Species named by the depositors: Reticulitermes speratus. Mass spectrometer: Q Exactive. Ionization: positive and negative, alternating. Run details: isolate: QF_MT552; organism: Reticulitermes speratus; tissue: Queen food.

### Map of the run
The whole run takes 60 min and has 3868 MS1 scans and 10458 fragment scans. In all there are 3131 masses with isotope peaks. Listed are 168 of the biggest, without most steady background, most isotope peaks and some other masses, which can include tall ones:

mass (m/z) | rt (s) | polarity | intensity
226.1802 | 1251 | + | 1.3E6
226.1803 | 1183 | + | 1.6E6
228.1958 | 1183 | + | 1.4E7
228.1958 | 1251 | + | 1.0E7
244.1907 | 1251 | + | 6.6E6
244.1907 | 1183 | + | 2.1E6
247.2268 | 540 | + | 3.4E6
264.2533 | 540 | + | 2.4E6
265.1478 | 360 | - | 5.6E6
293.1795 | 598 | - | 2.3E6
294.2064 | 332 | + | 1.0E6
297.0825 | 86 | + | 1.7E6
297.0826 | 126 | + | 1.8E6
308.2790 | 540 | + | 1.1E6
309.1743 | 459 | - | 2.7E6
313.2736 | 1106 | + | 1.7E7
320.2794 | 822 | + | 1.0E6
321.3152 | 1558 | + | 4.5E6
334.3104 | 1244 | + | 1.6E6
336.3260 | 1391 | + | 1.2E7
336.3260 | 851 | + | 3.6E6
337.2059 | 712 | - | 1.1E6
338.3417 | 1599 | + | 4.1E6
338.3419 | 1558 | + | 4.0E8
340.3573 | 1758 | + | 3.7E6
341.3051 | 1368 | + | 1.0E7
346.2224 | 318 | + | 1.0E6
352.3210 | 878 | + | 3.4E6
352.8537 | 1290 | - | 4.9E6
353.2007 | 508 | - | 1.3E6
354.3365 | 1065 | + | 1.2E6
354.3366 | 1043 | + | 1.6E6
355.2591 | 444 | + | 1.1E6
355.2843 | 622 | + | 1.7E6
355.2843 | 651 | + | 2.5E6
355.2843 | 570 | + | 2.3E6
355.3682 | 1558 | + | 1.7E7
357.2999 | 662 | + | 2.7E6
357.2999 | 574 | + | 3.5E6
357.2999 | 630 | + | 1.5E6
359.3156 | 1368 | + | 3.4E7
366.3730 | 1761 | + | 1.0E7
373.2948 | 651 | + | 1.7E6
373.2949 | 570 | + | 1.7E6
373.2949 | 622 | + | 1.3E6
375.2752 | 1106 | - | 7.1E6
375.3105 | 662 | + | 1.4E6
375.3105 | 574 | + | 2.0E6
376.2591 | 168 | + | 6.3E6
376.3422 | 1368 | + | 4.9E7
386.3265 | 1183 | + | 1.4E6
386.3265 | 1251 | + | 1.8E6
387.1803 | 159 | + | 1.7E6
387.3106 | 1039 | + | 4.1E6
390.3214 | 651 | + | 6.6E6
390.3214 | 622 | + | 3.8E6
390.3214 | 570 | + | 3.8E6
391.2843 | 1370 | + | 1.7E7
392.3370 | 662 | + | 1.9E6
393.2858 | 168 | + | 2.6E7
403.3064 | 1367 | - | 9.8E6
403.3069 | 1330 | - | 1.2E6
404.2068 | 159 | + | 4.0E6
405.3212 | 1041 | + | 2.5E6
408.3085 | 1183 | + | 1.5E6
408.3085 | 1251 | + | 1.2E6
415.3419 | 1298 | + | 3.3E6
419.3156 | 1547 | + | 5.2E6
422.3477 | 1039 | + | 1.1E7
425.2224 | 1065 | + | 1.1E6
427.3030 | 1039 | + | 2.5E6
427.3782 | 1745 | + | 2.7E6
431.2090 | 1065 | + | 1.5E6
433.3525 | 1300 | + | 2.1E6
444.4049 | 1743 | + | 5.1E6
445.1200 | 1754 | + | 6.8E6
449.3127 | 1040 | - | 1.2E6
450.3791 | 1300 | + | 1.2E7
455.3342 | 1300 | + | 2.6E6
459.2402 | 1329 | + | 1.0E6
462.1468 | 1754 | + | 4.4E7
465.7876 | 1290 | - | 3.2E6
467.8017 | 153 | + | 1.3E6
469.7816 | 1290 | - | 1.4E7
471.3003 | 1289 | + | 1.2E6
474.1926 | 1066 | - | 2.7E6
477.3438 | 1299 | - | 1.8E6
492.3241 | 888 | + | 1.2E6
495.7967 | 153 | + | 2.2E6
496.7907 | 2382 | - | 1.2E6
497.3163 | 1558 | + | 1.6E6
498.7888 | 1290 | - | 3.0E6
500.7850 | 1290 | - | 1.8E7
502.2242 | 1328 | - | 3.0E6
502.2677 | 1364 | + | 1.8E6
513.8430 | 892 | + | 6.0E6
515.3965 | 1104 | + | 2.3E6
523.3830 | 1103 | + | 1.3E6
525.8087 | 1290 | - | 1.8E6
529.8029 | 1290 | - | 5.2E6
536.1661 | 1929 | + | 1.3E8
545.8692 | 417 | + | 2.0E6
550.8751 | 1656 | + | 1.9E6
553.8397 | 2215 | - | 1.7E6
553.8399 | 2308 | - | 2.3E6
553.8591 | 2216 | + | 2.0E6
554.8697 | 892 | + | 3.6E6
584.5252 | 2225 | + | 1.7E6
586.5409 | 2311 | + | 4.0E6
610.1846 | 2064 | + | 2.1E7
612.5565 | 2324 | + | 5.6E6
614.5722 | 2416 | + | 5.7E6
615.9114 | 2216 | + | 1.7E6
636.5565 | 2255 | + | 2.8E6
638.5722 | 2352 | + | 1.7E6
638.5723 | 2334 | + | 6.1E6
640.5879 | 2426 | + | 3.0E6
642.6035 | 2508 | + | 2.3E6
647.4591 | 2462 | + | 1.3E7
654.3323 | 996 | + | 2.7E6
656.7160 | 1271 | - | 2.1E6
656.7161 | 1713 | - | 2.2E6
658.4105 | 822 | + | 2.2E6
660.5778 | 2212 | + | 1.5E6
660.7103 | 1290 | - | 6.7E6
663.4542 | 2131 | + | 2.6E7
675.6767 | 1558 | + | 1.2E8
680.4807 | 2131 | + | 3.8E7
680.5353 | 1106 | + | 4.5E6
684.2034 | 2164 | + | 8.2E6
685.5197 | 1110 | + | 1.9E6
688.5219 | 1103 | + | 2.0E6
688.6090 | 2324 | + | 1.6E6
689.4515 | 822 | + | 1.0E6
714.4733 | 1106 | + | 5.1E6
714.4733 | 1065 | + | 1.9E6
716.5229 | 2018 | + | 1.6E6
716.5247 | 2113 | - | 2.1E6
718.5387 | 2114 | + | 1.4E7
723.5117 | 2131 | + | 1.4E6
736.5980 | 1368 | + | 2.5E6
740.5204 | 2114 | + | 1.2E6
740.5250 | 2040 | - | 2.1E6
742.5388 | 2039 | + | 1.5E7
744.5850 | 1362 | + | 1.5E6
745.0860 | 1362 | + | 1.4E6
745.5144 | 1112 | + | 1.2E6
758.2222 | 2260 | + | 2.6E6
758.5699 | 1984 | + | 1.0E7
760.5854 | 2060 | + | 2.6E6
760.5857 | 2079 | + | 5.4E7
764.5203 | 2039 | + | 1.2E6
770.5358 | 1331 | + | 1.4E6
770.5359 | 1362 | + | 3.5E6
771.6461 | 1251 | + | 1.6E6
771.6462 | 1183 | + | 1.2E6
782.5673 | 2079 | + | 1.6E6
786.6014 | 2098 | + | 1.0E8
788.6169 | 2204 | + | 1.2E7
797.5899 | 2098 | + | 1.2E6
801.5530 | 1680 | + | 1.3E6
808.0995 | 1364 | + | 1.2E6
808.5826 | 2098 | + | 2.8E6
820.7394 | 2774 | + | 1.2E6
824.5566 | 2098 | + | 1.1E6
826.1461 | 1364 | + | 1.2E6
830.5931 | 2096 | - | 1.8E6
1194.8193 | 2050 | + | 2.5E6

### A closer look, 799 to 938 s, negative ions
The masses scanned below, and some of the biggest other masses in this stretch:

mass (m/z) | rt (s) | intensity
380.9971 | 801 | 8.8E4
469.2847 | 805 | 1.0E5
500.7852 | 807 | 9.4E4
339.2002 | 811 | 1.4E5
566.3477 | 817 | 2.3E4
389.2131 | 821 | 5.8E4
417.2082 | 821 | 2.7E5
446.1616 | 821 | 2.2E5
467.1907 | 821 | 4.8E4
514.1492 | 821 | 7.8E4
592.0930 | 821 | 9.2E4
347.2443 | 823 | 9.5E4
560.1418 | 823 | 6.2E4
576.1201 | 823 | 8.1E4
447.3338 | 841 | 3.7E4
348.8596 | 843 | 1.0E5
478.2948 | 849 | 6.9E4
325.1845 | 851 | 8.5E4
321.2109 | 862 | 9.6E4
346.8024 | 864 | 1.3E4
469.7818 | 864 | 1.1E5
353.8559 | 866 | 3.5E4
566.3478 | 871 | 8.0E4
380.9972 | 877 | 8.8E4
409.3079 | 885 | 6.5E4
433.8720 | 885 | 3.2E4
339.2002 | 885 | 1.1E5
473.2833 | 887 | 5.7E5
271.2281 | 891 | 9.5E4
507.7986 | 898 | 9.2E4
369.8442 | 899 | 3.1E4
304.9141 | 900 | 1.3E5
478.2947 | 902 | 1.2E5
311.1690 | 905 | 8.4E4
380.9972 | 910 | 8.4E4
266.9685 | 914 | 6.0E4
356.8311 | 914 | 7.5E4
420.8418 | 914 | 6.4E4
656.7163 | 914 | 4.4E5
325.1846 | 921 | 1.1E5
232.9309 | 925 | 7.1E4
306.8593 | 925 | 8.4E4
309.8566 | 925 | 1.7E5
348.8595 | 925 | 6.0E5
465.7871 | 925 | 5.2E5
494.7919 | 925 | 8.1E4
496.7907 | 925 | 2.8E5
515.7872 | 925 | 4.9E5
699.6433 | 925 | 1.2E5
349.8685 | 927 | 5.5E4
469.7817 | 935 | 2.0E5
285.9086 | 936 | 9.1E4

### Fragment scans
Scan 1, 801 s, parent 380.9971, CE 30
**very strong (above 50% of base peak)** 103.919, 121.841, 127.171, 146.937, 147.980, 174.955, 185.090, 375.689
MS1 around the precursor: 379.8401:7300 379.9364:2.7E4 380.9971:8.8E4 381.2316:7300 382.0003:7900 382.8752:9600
Likely inorganic or metal-containing ion.

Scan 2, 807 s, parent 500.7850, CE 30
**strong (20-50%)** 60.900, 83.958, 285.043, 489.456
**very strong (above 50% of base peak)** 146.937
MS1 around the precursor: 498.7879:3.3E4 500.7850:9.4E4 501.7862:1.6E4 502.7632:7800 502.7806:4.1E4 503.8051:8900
Likely inorganic or metal-containing ion.

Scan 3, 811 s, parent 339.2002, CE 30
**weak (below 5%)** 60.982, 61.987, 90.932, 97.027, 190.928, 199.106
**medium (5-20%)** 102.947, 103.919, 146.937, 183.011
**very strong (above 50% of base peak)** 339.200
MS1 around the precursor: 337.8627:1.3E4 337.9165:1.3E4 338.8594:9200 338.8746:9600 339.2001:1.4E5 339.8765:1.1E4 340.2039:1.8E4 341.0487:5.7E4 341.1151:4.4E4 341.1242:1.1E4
Tentative composition C19H31O3S-.

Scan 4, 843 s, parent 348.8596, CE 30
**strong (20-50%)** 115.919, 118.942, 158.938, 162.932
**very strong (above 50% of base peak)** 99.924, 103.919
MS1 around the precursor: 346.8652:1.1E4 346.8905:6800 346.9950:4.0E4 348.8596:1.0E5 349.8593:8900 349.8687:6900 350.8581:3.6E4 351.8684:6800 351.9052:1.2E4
Likely inorganic or metal-containing ion.

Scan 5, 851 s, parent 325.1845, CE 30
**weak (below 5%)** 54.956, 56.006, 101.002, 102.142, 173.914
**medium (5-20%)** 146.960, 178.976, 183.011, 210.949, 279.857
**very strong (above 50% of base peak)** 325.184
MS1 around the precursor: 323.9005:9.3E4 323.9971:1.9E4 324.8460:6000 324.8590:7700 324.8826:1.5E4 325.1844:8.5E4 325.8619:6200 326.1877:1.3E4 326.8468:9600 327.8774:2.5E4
Ion C18H29O3S-, likely [M-H]- of C18H30O3S; structure open.

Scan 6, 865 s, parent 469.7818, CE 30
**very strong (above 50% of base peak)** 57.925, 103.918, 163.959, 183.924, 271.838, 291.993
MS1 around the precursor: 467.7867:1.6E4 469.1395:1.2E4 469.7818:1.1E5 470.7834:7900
Likely inorganic or metal-containing ion.

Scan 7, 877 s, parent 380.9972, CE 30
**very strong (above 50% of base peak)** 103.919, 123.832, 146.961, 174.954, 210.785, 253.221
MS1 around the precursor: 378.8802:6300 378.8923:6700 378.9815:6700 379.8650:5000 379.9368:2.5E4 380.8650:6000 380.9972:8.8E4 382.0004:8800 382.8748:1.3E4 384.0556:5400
Likely inorganic or metal-containing ion.

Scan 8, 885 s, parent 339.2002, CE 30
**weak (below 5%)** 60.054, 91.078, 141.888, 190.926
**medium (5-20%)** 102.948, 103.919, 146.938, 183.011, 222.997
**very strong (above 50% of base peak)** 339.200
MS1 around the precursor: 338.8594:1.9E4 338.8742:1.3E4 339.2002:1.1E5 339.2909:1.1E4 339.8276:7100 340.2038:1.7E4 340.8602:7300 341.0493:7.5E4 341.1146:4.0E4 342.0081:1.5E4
Tentative composition C19H31O3S-.

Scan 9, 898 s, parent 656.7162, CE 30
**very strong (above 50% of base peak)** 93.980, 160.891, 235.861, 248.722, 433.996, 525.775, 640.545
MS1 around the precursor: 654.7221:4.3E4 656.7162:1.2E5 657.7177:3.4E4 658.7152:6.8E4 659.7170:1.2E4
Likely inorganic or metal-containing ion.

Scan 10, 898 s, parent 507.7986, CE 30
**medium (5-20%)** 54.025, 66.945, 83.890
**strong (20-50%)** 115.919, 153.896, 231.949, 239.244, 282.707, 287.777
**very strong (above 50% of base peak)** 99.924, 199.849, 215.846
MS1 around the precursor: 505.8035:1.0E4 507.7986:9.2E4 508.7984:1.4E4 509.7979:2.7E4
Likely inorganic or metal-containing ion.

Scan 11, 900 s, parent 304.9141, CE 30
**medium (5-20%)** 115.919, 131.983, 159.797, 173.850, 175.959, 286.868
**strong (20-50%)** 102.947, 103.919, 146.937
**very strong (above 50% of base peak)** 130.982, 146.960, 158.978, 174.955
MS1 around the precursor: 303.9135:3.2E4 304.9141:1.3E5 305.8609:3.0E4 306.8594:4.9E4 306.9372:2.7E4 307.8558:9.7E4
Likely inorganic or metal-containing ion.

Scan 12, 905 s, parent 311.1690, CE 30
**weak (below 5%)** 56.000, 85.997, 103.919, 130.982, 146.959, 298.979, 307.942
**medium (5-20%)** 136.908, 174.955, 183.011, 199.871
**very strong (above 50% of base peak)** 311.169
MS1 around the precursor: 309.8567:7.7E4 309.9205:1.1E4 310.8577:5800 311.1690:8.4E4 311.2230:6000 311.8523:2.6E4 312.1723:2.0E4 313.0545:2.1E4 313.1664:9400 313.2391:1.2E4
Tentative composition C17H27O3S-. The call may need more than this one scan.

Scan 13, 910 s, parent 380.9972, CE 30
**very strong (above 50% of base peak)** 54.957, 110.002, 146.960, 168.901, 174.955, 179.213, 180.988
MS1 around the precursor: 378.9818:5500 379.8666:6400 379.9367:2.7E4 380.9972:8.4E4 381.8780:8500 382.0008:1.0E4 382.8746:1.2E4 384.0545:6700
Likely inorganic or metal-containing ion.

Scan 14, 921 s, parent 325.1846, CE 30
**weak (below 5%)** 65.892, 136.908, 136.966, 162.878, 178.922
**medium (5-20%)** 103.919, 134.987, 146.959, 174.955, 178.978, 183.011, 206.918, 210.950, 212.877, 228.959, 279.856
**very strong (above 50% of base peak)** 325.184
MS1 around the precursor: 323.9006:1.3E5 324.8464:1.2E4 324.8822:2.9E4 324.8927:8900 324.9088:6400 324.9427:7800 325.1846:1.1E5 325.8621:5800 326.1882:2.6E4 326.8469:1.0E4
Tentative composition C18H29O3S-.

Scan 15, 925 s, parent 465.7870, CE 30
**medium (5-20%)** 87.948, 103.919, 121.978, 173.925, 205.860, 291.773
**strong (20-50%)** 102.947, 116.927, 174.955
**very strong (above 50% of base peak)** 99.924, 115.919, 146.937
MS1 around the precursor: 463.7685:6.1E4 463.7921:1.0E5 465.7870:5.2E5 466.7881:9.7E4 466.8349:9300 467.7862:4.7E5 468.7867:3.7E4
Likely inorganic or metal-containing ion.

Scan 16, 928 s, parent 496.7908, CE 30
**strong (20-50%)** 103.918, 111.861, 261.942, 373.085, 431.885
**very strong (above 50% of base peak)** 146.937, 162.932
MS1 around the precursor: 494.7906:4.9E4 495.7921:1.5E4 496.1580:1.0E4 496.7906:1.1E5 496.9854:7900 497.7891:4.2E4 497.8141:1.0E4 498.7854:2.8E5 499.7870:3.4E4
Likely inorganic or metal-containing ion.

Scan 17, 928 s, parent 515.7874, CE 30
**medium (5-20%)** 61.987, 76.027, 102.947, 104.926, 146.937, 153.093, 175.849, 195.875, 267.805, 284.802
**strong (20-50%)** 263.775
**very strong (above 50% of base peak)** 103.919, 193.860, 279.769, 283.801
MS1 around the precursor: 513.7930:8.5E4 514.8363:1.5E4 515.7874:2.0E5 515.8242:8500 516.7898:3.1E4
Likely inorganic or metal-containing ion.

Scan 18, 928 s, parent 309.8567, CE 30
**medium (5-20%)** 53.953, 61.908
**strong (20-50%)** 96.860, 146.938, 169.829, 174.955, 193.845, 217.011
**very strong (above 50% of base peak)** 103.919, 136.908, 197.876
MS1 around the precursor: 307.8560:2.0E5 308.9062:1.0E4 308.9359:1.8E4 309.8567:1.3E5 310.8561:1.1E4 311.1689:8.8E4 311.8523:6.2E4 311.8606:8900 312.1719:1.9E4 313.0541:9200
Likely inorganic or metal-containing ion.

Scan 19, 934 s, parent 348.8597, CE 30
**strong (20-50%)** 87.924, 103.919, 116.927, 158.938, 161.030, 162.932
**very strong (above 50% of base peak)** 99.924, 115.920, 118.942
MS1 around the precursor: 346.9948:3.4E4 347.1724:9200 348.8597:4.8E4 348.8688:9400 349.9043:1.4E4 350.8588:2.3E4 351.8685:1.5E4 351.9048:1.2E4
Likely inorganic or metal-containing ion.

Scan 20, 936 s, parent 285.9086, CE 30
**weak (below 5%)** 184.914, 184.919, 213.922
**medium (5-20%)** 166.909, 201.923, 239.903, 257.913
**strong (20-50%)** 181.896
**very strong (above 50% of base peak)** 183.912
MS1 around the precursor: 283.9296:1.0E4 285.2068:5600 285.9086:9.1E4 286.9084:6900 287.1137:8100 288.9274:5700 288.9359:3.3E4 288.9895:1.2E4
Likely inorganic or metal-containing ion.

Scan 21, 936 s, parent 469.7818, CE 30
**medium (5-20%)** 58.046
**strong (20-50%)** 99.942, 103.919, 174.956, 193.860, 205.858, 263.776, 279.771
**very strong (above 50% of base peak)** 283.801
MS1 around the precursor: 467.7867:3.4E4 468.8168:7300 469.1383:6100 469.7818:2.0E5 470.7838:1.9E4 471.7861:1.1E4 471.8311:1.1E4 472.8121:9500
Likely inorganic or metal-containing ion.

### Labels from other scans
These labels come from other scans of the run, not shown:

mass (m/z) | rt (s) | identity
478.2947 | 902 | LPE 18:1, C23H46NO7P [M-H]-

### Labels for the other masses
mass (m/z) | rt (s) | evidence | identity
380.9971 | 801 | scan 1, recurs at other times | probably an inorganic or metal-containing ion (perhaps background, or a peak's tail)
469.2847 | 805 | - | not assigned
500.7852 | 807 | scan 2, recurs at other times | probably an inorganic or metal-containing ion (perhaps background, or a peak's tail)
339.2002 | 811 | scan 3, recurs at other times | tentatively C19H31O3S- (perhaps background, or a peak's tail)
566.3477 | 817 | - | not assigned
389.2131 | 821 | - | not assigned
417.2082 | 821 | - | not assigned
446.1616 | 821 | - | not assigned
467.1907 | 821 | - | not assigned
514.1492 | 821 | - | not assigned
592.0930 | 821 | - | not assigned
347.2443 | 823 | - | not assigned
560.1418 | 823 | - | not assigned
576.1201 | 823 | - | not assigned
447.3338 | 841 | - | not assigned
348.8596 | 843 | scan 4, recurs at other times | probably an inorganic or metal-containing ion (perhaps background, or a peak's tail)
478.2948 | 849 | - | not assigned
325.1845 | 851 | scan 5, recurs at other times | probably C18H30O3S [M-H]- (perhaps background, or a peak's tail)
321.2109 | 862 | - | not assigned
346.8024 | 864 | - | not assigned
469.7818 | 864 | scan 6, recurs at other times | probably an inorganic or metal-containing ion (perhaps background, or a peak's tail)
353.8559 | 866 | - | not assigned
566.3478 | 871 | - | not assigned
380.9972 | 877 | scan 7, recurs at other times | probably an inorganic or metal-containing ion (perhaps background, or a peak's tail)
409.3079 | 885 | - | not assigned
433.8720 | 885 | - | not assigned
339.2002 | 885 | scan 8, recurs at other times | tentatively C19H31O3S- (perhaps background, or a peak's tail)
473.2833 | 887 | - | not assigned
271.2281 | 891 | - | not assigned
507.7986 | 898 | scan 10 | probably an inorganic or metal-containing ion
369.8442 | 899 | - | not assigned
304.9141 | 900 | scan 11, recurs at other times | probably an inorganic or metal-containing ion (perhaps background, or a peak's tail)
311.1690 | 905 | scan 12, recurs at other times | tentatively C17H27O3S- (perhaps background, or a peak's tail)
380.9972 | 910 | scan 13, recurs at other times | probably an inorganic or metal-containing ion (perhaps background, or a peak's tail)
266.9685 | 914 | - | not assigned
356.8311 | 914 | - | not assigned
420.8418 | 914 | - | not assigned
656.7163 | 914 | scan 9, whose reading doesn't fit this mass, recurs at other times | not assigned (perhaps background, or a peak's tail)
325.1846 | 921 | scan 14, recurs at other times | tentatively C18H29O3S- (perhaps background, or a peak's tail)
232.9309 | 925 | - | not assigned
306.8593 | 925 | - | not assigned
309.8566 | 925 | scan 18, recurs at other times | probably an inorganic or metal-containing ion (perhaps background, or a peak's tail)
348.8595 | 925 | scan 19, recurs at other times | probably an inorganic or metal-containing ion (perhaps background, or a peak's tail)
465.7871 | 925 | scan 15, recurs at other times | probably an inorganic or metal-containing ion (perhaps background, or a peak's tail)
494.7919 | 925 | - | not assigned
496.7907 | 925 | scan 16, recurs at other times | probably an inorganic or metal-containing ion (perhaps background, or a peak's tail)
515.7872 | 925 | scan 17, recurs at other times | probably an inorganic or metal-containing ion (perhaps background, or a peak's tail)
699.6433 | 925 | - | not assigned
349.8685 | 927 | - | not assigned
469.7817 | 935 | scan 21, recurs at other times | probably an inorganic or metal-containing ion (perhaps background, or a peak's tail)
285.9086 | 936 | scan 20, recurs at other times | probably an inorganic or metal-containing ion (perhaps background, or a peak's tail)